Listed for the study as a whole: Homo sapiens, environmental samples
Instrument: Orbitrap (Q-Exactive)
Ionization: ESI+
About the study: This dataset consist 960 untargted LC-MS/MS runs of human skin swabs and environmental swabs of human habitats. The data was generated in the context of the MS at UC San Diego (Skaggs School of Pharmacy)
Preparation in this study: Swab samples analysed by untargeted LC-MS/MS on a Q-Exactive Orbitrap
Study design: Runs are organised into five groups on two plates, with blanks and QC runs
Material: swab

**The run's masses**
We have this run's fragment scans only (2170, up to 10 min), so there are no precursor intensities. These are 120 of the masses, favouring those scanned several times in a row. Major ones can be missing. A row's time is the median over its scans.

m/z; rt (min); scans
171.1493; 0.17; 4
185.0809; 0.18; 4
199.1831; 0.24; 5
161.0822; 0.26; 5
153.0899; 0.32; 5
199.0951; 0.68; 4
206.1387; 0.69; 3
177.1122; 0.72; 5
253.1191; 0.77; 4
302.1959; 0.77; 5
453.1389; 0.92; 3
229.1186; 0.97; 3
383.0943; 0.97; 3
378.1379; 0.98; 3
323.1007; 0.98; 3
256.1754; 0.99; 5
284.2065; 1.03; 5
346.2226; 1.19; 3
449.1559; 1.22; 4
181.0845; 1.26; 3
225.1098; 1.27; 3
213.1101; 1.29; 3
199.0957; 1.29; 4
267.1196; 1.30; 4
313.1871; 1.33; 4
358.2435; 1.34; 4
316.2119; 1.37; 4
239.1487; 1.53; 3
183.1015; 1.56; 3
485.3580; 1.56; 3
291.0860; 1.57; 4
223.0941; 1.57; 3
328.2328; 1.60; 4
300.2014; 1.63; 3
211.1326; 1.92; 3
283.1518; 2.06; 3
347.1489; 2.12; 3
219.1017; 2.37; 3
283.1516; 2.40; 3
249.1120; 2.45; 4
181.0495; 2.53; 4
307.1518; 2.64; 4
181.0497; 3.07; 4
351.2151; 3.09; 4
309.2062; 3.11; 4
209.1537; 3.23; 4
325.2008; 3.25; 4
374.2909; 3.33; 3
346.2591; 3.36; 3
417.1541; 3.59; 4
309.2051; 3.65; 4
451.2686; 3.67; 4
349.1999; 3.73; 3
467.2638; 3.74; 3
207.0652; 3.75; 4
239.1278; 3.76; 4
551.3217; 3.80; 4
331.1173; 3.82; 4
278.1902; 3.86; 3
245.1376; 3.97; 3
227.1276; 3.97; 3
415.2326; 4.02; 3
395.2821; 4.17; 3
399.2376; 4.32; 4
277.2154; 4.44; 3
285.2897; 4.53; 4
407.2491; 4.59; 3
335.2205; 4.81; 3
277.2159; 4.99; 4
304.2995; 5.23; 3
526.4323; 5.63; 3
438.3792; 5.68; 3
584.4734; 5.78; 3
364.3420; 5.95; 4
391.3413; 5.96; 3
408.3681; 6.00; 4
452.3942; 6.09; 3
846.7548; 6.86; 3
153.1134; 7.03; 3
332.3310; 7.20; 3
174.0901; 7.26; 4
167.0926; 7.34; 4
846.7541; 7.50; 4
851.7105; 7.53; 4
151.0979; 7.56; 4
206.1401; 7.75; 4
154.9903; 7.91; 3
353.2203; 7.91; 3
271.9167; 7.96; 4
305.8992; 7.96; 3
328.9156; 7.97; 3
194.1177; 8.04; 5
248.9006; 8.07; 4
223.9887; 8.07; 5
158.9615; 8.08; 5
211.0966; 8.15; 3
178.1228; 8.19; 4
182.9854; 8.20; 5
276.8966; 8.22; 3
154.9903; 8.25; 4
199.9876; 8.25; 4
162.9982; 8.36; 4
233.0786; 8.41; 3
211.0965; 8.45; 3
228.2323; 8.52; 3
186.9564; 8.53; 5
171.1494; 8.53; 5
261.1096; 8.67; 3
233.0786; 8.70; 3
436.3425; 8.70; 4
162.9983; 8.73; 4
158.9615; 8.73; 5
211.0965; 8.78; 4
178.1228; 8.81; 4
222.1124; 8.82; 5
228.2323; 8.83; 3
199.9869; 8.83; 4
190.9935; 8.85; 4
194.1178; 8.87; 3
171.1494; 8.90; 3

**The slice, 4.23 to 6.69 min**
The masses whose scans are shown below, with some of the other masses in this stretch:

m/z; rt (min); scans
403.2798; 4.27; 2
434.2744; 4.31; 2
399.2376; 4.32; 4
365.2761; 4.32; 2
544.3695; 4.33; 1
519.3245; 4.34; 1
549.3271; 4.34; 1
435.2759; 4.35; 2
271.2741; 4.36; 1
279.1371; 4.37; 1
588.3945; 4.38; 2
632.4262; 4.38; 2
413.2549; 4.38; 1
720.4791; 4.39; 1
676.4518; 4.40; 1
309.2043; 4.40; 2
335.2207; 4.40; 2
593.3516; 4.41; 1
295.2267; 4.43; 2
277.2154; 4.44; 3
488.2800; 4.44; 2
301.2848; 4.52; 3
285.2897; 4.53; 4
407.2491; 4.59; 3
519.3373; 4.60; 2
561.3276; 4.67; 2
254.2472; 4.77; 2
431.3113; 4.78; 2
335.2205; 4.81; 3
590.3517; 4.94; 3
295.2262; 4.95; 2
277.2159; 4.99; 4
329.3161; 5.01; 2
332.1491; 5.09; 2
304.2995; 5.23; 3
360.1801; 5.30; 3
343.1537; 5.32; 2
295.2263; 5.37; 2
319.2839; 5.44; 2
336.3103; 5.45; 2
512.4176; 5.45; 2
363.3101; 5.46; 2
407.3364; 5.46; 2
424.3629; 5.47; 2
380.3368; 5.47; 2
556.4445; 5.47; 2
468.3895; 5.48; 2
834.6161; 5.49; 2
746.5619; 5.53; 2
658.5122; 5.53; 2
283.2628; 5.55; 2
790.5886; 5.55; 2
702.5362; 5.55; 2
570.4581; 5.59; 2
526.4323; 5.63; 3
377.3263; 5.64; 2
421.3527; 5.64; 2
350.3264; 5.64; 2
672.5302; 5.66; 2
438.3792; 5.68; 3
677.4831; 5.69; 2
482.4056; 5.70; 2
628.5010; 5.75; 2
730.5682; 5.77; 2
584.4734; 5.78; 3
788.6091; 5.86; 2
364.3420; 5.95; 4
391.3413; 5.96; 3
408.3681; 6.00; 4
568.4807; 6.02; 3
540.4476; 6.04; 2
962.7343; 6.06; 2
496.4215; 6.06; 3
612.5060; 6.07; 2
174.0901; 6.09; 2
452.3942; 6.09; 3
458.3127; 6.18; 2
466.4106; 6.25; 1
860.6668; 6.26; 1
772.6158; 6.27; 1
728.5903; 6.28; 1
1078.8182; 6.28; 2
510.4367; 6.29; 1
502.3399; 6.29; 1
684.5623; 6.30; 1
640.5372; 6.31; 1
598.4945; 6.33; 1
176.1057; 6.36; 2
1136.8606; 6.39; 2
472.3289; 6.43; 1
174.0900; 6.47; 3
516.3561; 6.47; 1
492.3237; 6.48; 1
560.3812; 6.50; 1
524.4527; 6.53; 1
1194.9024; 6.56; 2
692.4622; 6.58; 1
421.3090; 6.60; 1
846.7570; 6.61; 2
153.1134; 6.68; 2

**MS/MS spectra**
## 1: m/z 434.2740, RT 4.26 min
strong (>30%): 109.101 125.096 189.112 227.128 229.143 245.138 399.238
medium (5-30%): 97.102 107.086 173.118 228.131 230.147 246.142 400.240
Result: Ion C21H40NO8+, likely [M+NH4]+ of C21H36O8; structure open.
Fragment ions:
  97.102: C7H13+
  107.086: C8H11+
  109.101: C8H13+
  173.118: C9H17O3+
  189.112: C9H17O4+
  227.128: C12H19O4+
  229.143: C12H21O4+
  245.138: C12H21O5+
  399.238: C21H35O7+ (loss of H2O + NH3)

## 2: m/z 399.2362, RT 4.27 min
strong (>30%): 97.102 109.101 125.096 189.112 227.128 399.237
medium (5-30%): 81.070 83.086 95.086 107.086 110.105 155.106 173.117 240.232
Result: Comes out with scan 1, and the two masses fit one molecule, C21H36O8, as [M+NH4]+ there and [M+H-H2O]+ here. That would make the ion C21H35O7+.
Fragment ions:
  81.070: C6H9+
  83.086: C6H11+
  95.086: C7H11+
  97.102: C7H13+
  107.086: C8H11+
  109.101: C8H13+
  155.106: C9H15O2+
  173.117: C9H17O3+
  189.112: C9H17O4+
  227.128: C12H19O4+
  399.237: precursor

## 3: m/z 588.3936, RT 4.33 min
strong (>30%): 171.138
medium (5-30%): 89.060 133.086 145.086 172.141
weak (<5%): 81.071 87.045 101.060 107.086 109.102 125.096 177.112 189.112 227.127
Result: [M+NH4]+ of C27H54O12; a weak lead is CCCCCCCC(=O)OCCOCCOCCOCCOCC(O)COCCOCCOCCOCCO or something close to it.
Candidates for C27H54O12 [M+NH4]+, with the chance of each:
  CCCCCCCC(=O)OCCOCCOCCOCCOCC(O)COCCOCCOCCOCCO: 0.30
  CCCCCCCC(=O)OCCOCC(O)COCCOCCOCCOCCOCCOCCOCCO (in silico): 0.03
  none of these: 0.67
Fragment ions:
  89.060: C4H9O2+
  101.060: C5H9O2+
  133.086: C6H13O3+
  145.086: C7H13O3+
  171.138: C10H19O2+

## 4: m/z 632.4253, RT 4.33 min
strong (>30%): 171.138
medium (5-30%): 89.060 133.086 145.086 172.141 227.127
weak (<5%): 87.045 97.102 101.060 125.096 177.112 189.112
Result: Small ions: 171.138 C10H19O2+, 145.086 C7H13O3+, 133.086 C6H13O3+, 89.060 C4H9O2+. Often a marker: 133.086 (polyethylene glycol unit), 89.060 (polyethylene glycol unit); isomers are possible.

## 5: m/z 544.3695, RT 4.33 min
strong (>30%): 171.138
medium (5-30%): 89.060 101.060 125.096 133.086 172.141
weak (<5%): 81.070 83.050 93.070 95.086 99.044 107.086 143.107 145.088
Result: Ion formula probably C25H54NO11+.
Candidates for C25H50O11 [M+NH4]+, with the chance of each:
  CCCCCCCC(=O)OCCOCCOCCOCC(O)COCCOCCOCCOCCO (in silico): 0.07
  CCCCCCCC(=O)OCCOCC(O)COCCOCCOCCOCCOCCOCCO (in silico): 0.03
  none of these: 0.90
Fragment ions:
  89.060: C4H9O2+
  101.060: C5H9O2+
  133.086: C6H13O3+
  171.138: C10H19O2+

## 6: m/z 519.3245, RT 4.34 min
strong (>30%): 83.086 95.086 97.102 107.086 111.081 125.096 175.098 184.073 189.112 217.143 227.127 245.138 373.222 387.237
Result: Small ions: 111.081 C7H11O+, 107.086 C8H11+, 97.102 C7H13+, 95.086 C7H11+, 83.086 C6H11+.

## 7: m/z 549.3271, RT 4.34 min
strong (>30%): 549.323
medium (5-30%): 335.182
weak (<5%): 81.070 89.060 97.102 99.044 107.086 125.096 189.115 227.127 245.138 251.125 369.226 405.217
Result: Small ions: 107.086 C8H11+, 99.044 C5H7O2+, 97.102 C7H13+, 89.060 C4H9O2+, 81.070 C6H9+. Often a marker: 89.060 (polyethylene glycol unit); isomers are possible.

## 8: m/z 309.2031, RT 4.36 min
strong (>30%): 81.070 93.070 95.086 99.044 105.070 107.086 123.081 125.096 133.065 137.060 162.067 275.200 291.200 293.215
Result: Small ions: 107.086 C8H11+, 105.070 C8H9+, 99.044 C5H7O2+, 95.086 C7H11+, 93.070 C7H9+, 81.070 C6H9+.

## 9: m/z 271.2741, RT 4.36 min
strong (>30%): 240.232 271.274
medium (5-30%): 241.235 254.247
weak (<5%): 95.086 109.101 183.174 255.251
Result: [M+H]+ of C16H34N2O; a weak lead is N-[3-(methylamino)propyl]dodecanamide, CCCCCCCCCCCC(=O)NCCCNC or something close to it.
Fragment ions:
  240.232: C15H30NO+ (loss of CH5N)
  254.247: C16H32NO+ (loss of NH3)
  271.274: precursor

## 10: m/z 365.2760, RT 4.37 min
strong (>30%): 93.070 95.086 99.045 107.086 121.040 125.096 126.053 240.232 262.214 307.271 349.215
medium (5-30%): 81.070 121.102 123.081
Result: Small ions: 121.102 C9H13+, 107.086 C8H11+, 99.045 C5H7O2+, 95.086 C7H11+, 93.070 C7H9+, 81.070 C6H9+.

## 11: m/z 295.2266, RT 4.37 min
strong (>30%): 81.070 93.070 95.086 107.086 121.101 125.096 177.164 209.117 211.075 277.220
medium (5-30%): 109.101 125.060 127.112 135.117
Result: Ion C18H31O3+, likely [M+H]+ of C18H30O3; structure open.
Fragment ions:
  81.070: C6H9+
  93.070: C7H9+
  95.086: C7H11+
  107.086: C8H11+
  109.101: C8H13+
  121.101: C9H13+
  125.060: C7H9O2+
  127.112: C8H15O+
  135.117: C10H15+
  177.164: C13H21+
  209.117: C12H17O3+ (loss of C6H14)

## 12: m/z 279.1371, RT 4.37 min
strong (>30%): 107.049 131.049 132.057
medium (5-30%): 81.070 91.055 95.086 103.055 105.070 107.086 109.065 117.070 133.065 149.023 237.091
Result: Precursor loses C3H6 to 237.091. Formula candidates: C11H23N2O4S+ 0.73; C19H19O2+ 0.27. The first would be C11H22N2O4S as [M+H]+. Assuming C11H23N2O4S+: fragment formulas: 237.091 C8H17N2O4S+, 149.023 C8H5O3+, 133.065 C9H9O+, 131.049 C9H7O+, 117.070 C9H9+, 109.065 C7H9O+, 107.086 C8H11+, 107.049 C7H7O+, 105.070 C8H9+, 103.055 C8H7+, 95.086 C7H11+, 91.055 C7H7+, 81.070 C6H9+.

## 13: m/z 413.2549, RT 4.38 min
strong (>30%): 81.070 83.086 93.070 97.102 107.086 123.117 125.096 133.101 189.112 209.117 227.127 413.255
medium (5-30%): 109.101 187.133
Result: Ion formula probably C22H37O7+.
Fragment ions:
  81.070: C6H9+
  83.086: C6H11+
  93.070: C7H9+
  97.102: C7H13+
  107.086: C8H11+
  109.101: C8H13+
  123.117: C9H15+
  133.101: C10H13+
  187.133: C10H19O3+
  189.112: C9H17O4+
  209.117: C12H17O3+
  227.127: C12H19O4+
  413.255: precursor

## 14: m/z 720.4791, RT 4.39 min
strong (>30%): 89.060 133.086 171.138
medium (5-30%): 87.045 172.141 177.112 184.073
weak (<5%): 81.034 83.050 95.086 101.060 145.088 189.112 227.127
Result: Small ions: 171.138 C10H19O2+, 133.086 C6H13O3+, 89.060 C4H9O2+, 87.045 C4H7O2+. Often a marker: 133.086 (polyethylene glycol unit), 89.060 (polyethylene glycol unit); isomers are possible. Formula candidates: C37H71NO10P+ 0.26; C39H66N3O9+ 0.20.

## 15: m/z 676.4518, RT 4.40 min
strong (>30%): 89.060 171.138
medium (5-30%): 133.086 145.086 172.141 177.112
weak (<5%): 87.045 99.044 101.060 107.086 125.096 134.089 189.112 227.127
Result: Small ions: 171.138 C10H19O2+, 145.086 C7H13O3+, 133.086 C6H13O3+, 89.060 C4H9O2+. Often a marker: 133.086 (polyethylene glycol unit), 89.060 (polyethylene glycol unit); isomers are possible. Formula candidates: C37H62N3O8+ 0.37.

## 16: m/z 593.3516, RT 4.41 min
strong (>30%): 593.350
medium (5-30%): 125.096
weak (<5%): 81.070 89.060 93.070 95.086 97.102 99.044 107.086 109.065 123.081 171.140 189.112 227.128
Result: Appears at about the same time as scan 3, and together they fit one molecule, C27H54O12, as [M+NH4]+ there and [M+Na]+ here. [M+Na]+ of C27H54O12; a weak lead is CCCCCCCC(=O)OCCOCCOCCOCCOCC(O)COCCOCCOCCOCCO or something close to it. This ion alone may not settle the call.
Fragment ions:
  81.070: C6H9+
  89.060: C4H9O2+
  93.070: C7H9+
  95.086: C7H11+
  97.102: C7H13+
  99.044: C5H7O2+
  107.086: C8H11+
  109.065: C7H9O+
  189.112: C9H17O4+
  227.128: C12H19O4+
  593.350: precursor

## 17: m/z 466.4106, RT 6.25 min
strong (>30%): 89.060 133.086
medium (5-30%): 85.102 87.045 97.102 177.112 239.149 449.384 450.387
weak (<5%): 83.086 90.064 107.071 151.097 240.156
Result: [M+NH4]+ of C25H52O6; a weak lead is CCCCCCCCCCCCCCCOCCOCCOCCOCCOCCO or something close to it.
Fragment ions:
  83.086: C6H11+
  85.102: C6H13+
  87.045: C4H7O2+
  97.102: C7H13+
  151.097: C6H15O4+
  239.149: C10H23O6+
  449.384: C25H53O6+ (loss of NH3)

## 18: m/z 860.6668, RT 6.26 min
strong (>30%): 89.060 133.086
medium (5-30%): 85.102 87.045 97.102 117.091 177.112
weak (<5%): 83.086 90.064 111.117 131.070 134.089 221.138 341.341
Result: [M+NH4]+ of C44H90O14; a weak lead is CCCCCCCCCCCCCCCCCCOCCOCCOCCOCCOCCOCCOCCOCCOCCOCCOCCOCCOCCO or something close to it.
Fragment ions:
  83.086: C6H11+
  85.102: C6H13+
  87.045: C4H7O2+
  89.060: C4H9O2+
  97.102: C7H13+
  117.091: C6H13O2+
  133.086: C6H13O3+
  177.112: C8H17O4+

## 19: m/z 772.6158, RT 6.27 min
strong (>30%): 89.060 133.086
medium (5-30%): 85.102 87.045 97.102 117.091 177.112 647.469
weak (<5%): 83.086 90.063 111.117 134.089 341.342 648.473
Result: [M+NH4]+ of C40H82O12; a weak lead is CCCCCCCCCCCCCCCCCCOCCOCCOCCOCCOCCOCCOCCOCCOCCOCCOCCO or something close to it.
Fragment ions:
  83.086: C6H11+
  85.102: C6H13+
  87.045: C4H7O2+
  89.060: C4H9O2+
  97.102: C7H13+
  111.117: C8H15+
  117.091: C6H13O2+
  133.086: C6H13O3+
  177.112: C8H17O4+

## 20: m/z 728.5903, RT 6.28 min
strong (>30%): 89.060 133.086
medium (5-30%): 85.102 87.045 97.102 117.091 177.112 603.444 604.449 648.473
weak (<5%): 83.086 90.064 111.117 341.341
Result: [M+NH4]+ of C38H78O11; a weak lead is CCCCCCCCCCCCCCCCCCOCCOCCOCCOCCOCCOCCOCCOCCOCCOCCO or something close to it.
Fragment ions:
  83.086: C6H11+
  85.102: C6H13+
  87.045: C4H7O2+
  97.102: C7H13+
  117.091: C6H13O2+

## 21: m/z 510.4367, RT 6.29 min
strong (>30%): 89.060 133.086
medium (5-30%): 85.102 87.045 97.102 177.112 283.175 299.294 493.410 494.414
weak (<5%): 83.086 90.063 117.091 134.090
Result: [M+NH4]+ of C27H56O7; a weak lead is CCCCCCCCCCCCCCCOCCOCCOCCOCCOCCOCCO or something close to it. Likely class: Organooxygen compounds.
Fragment ions:
  83.086: C6H11+
  85.102: C6H13+
  87.045: C4H7O2+
  97.102: C7H13+
  283.175: C12H27O7+
  493.410: C27H57O7+ (loss of NH3)

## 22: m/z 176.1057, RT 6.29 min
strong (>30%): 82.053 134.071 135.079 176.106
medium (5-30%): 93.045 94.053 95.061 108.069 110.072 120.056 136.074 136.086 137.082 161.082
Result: Small ions: 161.082 C8H9N4+, 137.082 C6H9N4+, 136.086 C7H10N3+, 134.071 C7H8N3+, 120.056 C6H6N3+, 110.072 C5H8N3+.

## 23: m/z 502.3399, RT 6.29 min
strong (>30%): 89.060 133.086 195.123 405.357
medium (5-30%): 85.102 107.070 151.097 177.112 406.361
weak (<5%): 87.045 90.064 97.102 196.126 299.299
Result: [M+NH4]+ of C23H48O8S; a weak lead is CCCCCCCCCCCCCCCOCCOCCOCCOCCOS(=O)(=O)O or something close to it. Likely class: Organic sulfuric acids and derivatives.
Fragment ions:
  85.102: C6H13+
  89.060: C4H9O2+
  97.102: C7H13+
  107.070: C4H11O3+
  133.086: C6H13O3+
  151.097: C6H15O4+
  177.112: C8H17O4+
  195.123: C8H19O5+
  405.357: C23H49O5+ (loss of H3NO3S)

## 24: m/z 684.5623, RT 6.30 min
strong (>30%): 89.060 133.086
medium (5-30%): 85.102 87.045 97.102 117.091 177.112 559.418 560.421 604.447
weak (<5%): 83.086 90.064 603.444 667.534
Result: [M+NH4]+ of C36H74O10; a weak lead is CCCCCCCCCCCCCCCCCCOCCOCCOCCOCCOCCOCCOCCOCCOCCO or something close to it.
Fragment ions:
  83.086: C6H11+
  85.102: C6H13+
  87.045: C4H7O2+
  97.102: C7H13+
  117.091: C6H13O2+
  667.534: C36H75O10+ (loss of NH3)

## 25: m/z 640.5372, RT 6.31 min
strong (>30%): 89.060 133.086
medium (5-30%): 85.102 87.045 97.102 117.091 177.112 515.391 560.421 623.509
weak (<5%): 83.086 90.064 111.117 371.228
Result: [M+NH4]+ of C34H70O9; a weak lead is CCCCCCCCCCCCCCCCCCOCCOCCOCCOCCOCCOCCOCCOCCO or something close to it.
Fragment ions:
  83.086: C6H11+
  85.102: C6H13+
  87.045: C4H7O2+
  97.102: C7H13+
  111.117: C8H15+
  117.091: C6H13O2+
  371.228: C16H35O9+
  623.509: C34H71O9+ (loss of NH3)

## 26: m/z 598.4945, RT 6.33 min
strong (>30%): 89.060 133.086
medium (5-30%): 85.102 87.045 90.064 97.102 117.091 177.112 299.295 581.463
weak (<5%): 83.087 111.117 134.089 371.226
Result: Small ions: 133.086 C6H13O3+, 117.091 C6H13O2+, 97.102 C7H13+, 89.060 C4H9O2+, 87.045 C4H7O2+, 85.102 C6H13+. Often a marker: 133.086 (polyethylene glycol unit), 89.060 (polyethylene glycol unit); isomers are possible.

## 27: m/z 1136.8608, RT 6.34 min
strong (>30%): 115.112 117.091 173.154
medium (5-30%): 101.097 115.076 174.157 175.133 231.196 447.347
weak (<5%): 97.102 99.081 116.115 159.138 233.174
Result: Small ions: 173.154 C10H21O2+, 117.091 C6H13O2+, 115.112 C7H15O+, 115.076 C6H11O2+, 101.097 C6H13O+.

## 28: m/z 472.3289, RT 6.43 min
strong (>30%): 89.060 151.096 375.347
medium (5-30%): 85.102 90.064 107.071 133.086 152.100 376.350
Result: [M+NH4]+ of C22H46O7S; a weak lead is 2-[2-(2-hexadecoxyethoxy)ethoxy]ethyl hydrogen sulfate, CCCCCCCCCCCCCCCCOCCOCCOCCOS(=O)(=O)O or something close to it. Likely class: Organic sulfuric acids and derivatives.
Fragment ions:
  85.102: C6H13+
  89.060: C4H9O2+
  107.071: C4H11O3+
  133.086: C6H13O3+
  151.096: C6H15O4+
  375.347: C22H47O4+ (loss of H3NO3S)

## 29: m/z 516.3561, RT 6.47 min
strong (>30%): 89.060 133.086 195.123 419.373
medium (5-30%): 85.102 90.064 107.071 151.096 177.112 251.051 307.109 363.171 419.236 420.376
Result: [M+NH4]+ of C24H50O8S; a weak lead is CCCCCCCCCCCCCCCCOCCOCCOCCOCCOS(=O)(=O)O or something close to it.
Fragment ions:
  85.102: C6H13+
  89.060: C4H9O2+
  107.071: C4H11O3+
  133.086: C6H13O3+
  151.096: C6H15O4+
  177.112: C8H17O4+
  195.123: C8H19O5+
  419.373: C24H51O5+ (loss of H3NO3S)

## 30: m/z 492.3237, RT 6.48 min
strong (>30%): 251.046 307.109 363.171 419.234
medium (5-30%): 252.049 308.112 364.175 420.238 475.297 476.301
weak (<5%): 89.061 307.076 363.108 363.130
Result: [M+NH4]+ of C28H43O4P; best candidate, uncertain: bis(2,4-ditert-butylphenyl) hydrogen phosphate, CC(C)(C)c1ccc(OP(=O)(O)Oc2ccc(C(C)(C)C)cc2C(C)(C)C)c(C(C)(C)C)c1.
Candidates for C28H43O4P [M+NH4]+, with the chance of each:
  bis(2,4-ditert-butylphenyl) hydrogen phosphate, CC(C)(C)c1ccc(OP(=O)(O)Oc2ccc(C(C)(C)C)cc2C(C)(C)C)c(C(C)(C)C)c1: 0.63
  bis(2,6-ditert-butylphenyl) hydrogen phosphate, CC(C)(C)c1cccc(C(C)(C)C)c1OP(=O)(O)Oc1c(C(C)(C)C)cccc1C(C)(C)C: 0.04
  bis(3,5-ditert-butylphenyl) hydrogen phosphate, CC(C)(C)c1cc(OP(=O)(O)Oc2cc(C(C)(C)C)cc(C(C)(C)C)c2)cc(C(C)(C)C)c1: 0.03
  none of these: 0.30
Fragment ions:
  251.046: C12H12O4P+
  307.109: C16H20O4P+
  363.171: C20H28O4P+
  419.234: C24H36O4P+ (loss of C4H11N)
  475.297: C28H44O4P+ (loss of NH3)

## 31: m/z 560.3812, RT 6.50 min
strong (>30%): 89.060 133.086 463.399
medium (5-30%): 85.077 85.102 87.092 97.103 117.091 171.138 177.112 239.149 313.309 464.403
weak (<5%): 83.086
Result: [M+NH4]+ of C26H54O9S; a weak lead is CCCCCCCCCCCCCCCCOCCOCCOCCOCCOCCOS(=O)(=O)O or something close to it.
Fragment ions:
  83.086: C6H11+
  85.102: C6H13+
  89.060: C4H9O2+
  117.091: C6H13O2+
  133.086: C6H13O3+
  171.138: C10H19O2+
  177.112: C8H17O4+
  239.149: C10H23O6+
  313.309: C20H41O2+
  463.399: C26H55O6+ (loss of H3NO3S)

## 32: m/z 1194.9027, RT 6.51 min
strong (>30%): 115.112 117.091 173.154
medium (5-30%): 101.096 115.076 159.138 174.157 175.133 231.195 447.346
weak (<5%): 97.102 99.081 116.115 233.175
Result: Small ions: 173.154 C10H21O2+, 117.091 C6H13O2+, 115.112 C7H15O+, 115.076 C6H11O2+, 101.096 C6H13O+.

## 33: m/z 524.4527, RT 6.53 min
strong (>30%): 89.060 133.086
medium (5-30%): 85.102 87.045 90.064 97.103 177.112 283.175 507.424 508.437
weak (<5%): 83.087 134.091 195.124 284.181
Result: [M+NH4]+ of C28H58O7; a weak lead is CCCCCCCCCCCCCCCCOCCOCCOCCOCCOCCOCCO or something close to it. Likely class: Organooxygen compounds.
Fragment ions:
  85.102: C6H13+
  87.045: C4H7O2+
  283.175: C12H27O7+
  507.424: C28H59O7+ (loss of NH3)

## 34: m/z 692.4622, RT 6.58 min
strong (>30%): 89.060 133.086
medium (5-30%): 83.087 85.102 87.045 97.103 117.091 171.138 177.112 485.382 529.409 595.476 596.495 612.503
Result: Small ions: 171.138 C10H19O2+, 133.086 C6H13O3+, 117.091 C6H13O2+, 89.060 C4H9O2+, 87.045 C4H7O2+, 85.102 C6H13+. Often a marker: 133.086 (polyethylene glycol unit), 89.060 (polyethylene glycol unit); isomers are possible.

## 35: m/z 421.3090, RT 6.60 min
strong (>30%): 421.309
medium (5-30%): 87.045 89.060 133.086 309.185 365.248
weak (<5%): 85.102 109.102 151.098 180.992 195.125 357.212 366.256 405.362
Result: Precursor loses C4H8 to 365.248. Small ions: 151.098 C7H11N4+, 133.086 C6H13O3+, 89.060 C4H9O2+, 87.045 C4H7O2+. Often a marker: 133.086 (polyethylene glycol unit), 89.060 (polyethylene glycol unit); isomers are possible.

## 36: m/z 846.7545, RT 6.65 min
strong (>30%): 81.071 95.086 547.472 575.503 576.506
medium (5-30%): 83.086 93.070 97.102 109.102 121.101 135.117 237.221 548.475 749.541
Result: Level 3: TG 50:3 | C53H96O6 | [M+NH4]+. Only the total of carbons and double bonds is known.
Fragment ions:
  81.071: C6H9+
  83.086: C6H11+
  93.070: C7H9+
  95.086: C7H11+
  97.102: C7H13+
  109.102: C8H13+
  121.101: C9H13+
  135.117: C10H15+
  237.221: C16H29O+
  547.472: C35H63O4+
  575.503: C37H67O4+

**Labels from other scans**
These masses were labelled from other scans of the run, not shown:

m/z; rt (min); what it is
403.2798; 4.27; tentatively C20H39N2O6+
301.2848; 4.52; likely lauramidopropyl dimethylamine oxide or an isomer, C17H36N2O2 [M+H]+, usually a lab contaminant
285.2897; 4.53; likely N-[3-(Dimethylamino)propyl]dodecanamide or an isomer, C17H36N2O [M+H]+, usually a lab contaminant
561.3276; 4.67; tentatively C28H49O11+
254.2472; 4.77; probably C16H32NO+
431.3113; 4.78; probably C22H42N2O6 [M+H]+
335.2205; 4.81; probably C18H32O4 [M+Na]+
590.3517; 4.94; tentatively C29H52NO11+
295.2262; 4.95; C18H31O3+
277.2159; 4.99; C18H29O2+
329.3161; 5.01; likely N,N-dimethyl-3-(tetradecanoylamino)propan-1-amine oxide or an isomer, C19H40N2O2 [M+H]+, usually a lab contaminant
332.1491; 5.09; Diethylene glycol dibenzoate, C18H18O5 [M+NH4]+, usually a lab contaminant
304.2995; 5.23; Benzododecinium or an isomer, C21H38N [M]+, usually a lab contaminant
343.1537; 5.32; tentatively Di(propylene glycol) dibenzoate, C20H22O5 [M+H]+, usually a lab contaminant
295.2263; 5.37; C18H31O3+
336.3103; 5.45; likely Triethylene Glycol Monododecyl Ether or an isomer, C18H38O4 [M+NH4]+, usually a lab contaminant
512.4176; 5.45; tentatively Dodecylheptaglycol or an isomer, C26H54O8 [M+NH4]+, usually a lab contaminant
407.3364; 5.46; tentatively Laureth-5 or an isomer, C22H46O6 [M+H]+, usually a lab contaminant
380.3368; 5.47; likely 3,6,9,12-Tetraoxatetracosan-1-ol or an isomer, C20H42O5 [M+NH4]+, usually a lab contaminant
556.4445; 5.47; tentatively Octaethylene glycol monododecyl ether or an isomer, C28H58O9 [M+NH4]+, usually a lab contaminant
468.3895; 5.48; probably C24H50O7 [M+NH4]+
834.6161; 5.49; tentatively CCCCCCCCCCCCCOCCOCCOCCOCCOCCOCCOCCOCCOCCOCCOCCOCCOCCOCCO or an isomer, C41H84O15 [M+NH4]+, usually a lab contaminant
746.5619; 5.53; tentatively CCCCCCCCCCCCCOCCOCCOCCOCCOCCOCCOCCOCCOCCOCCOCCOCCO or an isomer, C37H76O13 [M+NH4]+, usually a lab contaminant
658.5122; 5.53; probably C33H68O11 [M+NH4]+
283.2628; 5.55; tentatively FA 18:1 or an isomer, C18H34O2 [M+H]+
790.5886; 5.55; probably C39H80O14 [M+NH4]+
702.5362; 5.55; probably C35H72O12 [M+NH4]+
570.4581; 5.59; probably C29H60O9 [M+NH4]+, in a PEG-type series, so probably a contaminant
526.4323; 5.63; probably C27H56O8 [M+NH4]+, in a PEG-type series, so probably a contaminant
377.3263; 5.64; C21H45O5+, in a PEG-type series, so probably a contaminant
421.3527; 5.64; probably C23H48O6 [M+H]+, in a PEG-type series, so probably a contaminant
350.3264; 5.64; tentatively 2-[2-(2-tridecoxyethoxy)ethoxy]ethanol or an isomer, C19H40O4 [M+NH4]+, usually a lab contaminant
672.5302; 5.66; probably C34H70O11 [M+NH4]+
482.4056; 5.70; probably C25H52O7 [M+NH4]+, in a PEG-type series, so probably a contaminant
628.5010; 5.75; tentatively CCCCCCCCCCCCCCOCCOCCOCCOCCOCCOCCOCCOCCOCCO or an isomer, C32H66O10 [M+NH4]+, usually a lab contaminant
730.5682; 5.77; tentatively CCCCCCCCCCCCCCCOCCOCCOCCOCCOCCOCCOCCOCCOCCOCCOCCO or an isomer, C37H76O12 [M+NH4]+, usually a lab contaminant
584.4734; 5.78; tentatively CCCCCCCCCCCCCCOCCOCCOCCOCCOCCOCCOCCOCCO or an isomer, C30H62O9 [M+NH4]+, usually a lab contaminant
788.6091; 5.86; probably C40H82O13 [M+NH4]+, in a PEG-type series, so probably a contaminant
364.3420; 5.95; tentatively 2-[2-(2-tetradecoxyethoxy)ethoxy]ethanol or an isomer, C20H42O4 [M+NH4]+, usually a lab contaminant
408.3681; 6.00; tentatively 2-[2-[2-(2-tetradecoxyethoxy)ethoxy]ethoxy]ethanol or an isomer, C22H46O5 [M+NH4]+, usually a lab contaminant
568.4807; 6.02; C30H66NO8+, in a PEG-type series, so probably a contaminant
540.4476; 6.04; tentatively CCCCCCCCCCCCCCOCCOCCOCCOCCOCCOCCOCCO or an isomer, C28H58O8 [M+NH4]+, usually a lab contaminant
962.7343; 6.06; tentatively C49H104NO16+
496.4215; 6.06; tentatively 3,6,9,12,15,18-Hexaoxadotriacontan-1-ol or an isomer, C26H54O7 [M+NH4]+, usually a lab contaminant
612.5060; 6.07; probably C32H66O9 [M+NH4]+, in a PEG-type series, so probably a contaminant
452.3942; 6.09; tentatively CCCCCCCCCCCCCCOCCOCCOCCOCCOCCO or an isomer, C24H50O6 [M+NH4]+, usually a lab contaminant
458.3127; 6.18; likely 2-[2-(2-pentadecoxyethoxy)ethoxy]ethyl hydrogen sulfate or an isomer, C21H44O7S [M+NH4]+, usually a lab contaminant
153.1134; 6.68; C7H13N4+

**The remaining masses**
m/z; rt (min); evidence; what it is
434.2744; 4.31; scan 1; probably C21H36O8 [M+NH4]+
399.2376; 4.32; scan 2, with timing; probably [M+H-H2O]+ of the molecule that gives 434.2744 (C21H36O8)
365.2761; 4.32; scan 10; not assigned
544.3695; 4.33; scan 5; tentatively C25H54NO11+
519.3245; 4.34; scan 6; not assigned
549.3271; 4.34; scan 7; not assigned
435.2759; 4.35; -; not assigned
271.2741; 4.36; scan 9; tentatively N-[3-(methylamino)propyl]dodecanamide or an isomer, C16H34N2O [M+H]+, usually a lab contaminant
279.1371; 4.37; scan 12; not assigned
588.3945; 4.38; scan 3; tentatively CCCCCCCC(=O)OCCOCCOCCOCCOCC(O)COCCOCCOCCOCCO or an isomer, C27H54O12 [M+NH4]+, usually a lab contaminant
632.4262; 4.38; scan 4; not assigned
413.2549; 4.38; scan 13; tentatively C22H37O7+
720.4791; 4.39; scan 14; not assigned
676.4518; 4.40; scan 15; not assigned
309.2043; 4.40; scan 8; not assigned
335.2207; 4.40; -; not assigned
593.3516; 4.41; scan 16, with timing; probably [M+Na]+ of the molecule that gives 588.3945 (tentatively CCCCCCCC(=O)OCCOCCOCCOCCOCC(O)COCCOCCOCCOCCO or an isomer), usually a lab contaminant
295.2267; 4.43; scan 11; probably C18H30O3 [M+H]+
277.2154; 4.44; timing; probably [M+H-H2O]+ of the molecule that gives 295.2267 (C18H30O3)
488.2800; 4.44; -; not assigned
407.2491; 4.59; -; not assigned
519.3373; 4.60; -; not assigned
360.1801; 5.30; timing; probably [M+NH4]+ of the molecule that gives 343.1537 (tentatively Di(propylene glycol) dibenzoate), usually a lab contaminant
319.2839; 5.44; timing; probably [M+H]+ of the molecule that gives 336.3103 (likely Triethylene Glycol Monododecyl Ether or an isomer), usually a lab contaminant
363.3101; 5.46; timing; probably [M+H]+ of the molecule that gives 380.3368 (likely 3,6,9,12-Tetraoxatetracosan-1-ol or an isomer), usually a lab contaminant
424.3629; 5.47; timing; probably [M+NH4]+ of the molecule that gives 407.3364 (tentatively Laureth-5 or an isomer), usually a lab contaminant
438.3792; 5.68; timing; probably [M+NH4]+ of the molecule that gives 421.3527 (C23H48O6), in a PEG-type series, so probably a contaminant
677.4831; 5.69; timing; probably [M+Na]+ of the molecule that gives 672.5302 (C34H70O11)
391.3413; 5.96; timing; probably [M+H]+ of the molecule that gives 408.3681 (C22H46O5), usually a lab contaminant
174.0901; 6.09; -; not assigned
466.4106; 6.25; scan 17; tentatively CCCCCCCCCCCCCCCOCCOCCOCCOCCOCCO or an isomer, C25H52O6 [M+NH4]+, usually a lab contaminant
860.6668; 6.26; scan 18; tentatively CCCCCCCCCCCCCCCCCCOCCOCCOCCOCCOCCOCCOCCOCCOCCOCCOCCOCCOCCO or an isomer, C44H90O14 [M+NH4]+, usually a lab contaminant
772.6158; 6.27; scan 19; tentatively CCCCCCCCCCCCCCCCCCOCCOCCOCCOCCOCCOCCOCCOCCOCCOCCOCCO or an isomer, C40H82O12 [M+NH4]+, usually a lab contaminant
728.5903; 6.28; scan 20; tentatively CCCCCCCCCCCCCCCCCCOCCOCCOCCOCCOCCOCCOCCOCCOCCOCCO or an isomer, C38H78O11 [M+NH4]+, usually a lab contaminant
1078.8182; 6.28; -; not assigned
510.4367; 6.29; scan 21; tentatively CCCCCCCCCCCCCCCOCCOCCOCCOCCOCCOCCO or an isomer, C27H56O7 [M+NH4]+, usually a lab contaminant
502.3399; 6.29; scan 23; tentatively CCCCCCCCCCCCCCCOCCOCCOCCOCCOS(=O)(=O)O or an isomer, C23H48O8S [M+NH4]+, usually a lab contaminant
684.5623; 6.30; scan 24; tentatively CCCCCCCCCCCCCCCCCCOCCOCCOCCOCCOCCOCCOCCOCCOCCO or an isomer, C36H74O10 [M+NH4]+, usually a lab contaminant
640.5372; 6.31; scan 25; tentatively CCCCCCCCCCCCCCCCCCOCCOCCOCCOCCOCCOCCOCCOCCO or an isomer, C34H70O9 [M+NH4]+, usually a lab contaminant
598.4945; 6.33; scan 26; not assigned
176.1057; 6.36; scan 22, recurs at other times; not assigned (perhaps background, or a peak's tail)
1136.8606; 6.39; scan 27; not assigned
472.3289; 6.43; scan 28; tentatively 2-[2-(2-hexadecoxyethoxy)ethoxy]ethyl hydrogen sulfate or an isomer, C22H46O7S [M+NH4]+, usually a lab contaminant
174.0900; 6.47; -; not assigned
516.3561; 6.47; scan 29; tentatively CCCCCCCCCCCCCCCCOCCOCCOCCOCCOS(=O)(=O)O or an isomer, C24H50O8S [M+NH4]+, usually a lab contaminant
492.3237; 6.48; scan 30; tentatively bis(2,4-ditert-butylphenyl) hydrogen phosphate, C28H43O4P [M+NH4]+, usually a lab contaminant
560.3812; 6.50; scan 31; tentatively CCCCCCCCCCCCCCCCOCCOCCOCCOCCOCCOS(=O)(=O)O or an isomer, C26H54O9S [M+NH4]+, usually a lab contaminant
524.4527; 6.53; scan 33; tentatively CCCCCCCCCCCCCCCCOCCOCCOCCOCCOCCOCCO or an isomer, C28H58O7 [M+NH4]+, usually a lab contaminant
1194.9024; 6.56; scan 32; not assigned
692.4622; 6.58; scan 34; not assigned
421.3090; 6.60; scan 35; not assigned
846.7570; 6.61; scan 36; TG 50:3, C53H96O6 [M+NH4]+

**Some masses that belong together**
- At 4.31 min, 2 masses probably come from one molecule, C21H36O8: 434.2744 [M+NH4]+ and 399.2376 [M+H-H2O]+.
- At 4.38 min, 2 masses probably come from one molecule, tentatively CCCCCCCC(=O)OCCOCCOCCOCCOCC(O)COCCOCCOCCOCCO or an isomer (C27H54O12), usually a lab contaminant: 588.3945 [M+NH4]+ and 593.3516 [M+Na]+.
- At 4.43 min, 2 masses probably come from one molecule, C18H30O3: 295.2267 [M+H]+ and 277.2154 [M+H-H2O]+.
- At 5.32 min, 2 masses probably come from one molecule, tentatively Di(propylene glycol) dibenzoate (C20H22O5), usually a lab contaminant: 343.1537 [M+H]+ and 360.1801 [M+NH4]+.
- At 5.45 min, 2 masses probably come from one molecule, likely Triethylene Glycol Monododecyl Ether or an isomer (C18H38O4), usually a lab contaminant: 336.3103 [M+NH4]+ and 319.2839 [M+H]+.
- At 5.46 min, 2 masses probably come from one molecule, tentatively Laureth-5 or an isomer (C22H46O6), usually a lab contaminant: 407.3364 [M+H]+ and 424.3629 [M+NH4]+.
- At 5.47 min, 2 masses probably come from one molecule, likely 3,6,9,12-Tetraoxatetracosan-1-ol or an isomer (C20H42O5), usually a lab contaminant: 380.3368 [M+NH4]+ and 363.3101 [M+H]+.
- At 5.64 min, 2 masses probably come from one molecule, C23H48O6, in a PEG-type series, so probably a contaminant: 421.3527 [M+H]+ and 438.3792 [M+NH4]+.
- At 5.66 min, 2 masses probably come from one molecule, C34H70O11: 672.5302 [M+NH4]+ and 677.4831 [M+Na]+.
- At 6.00 min, 2 masses probably come from one molecule, tentatively 2-[2-[2-(2-tetradecoxyethoxy)ethoxy]ethoxy]ethanol or an isomer (C22H46O5), usually a lab contaminant: 408.3681 [M+NH4]+ and 391.3413 [M+H]+.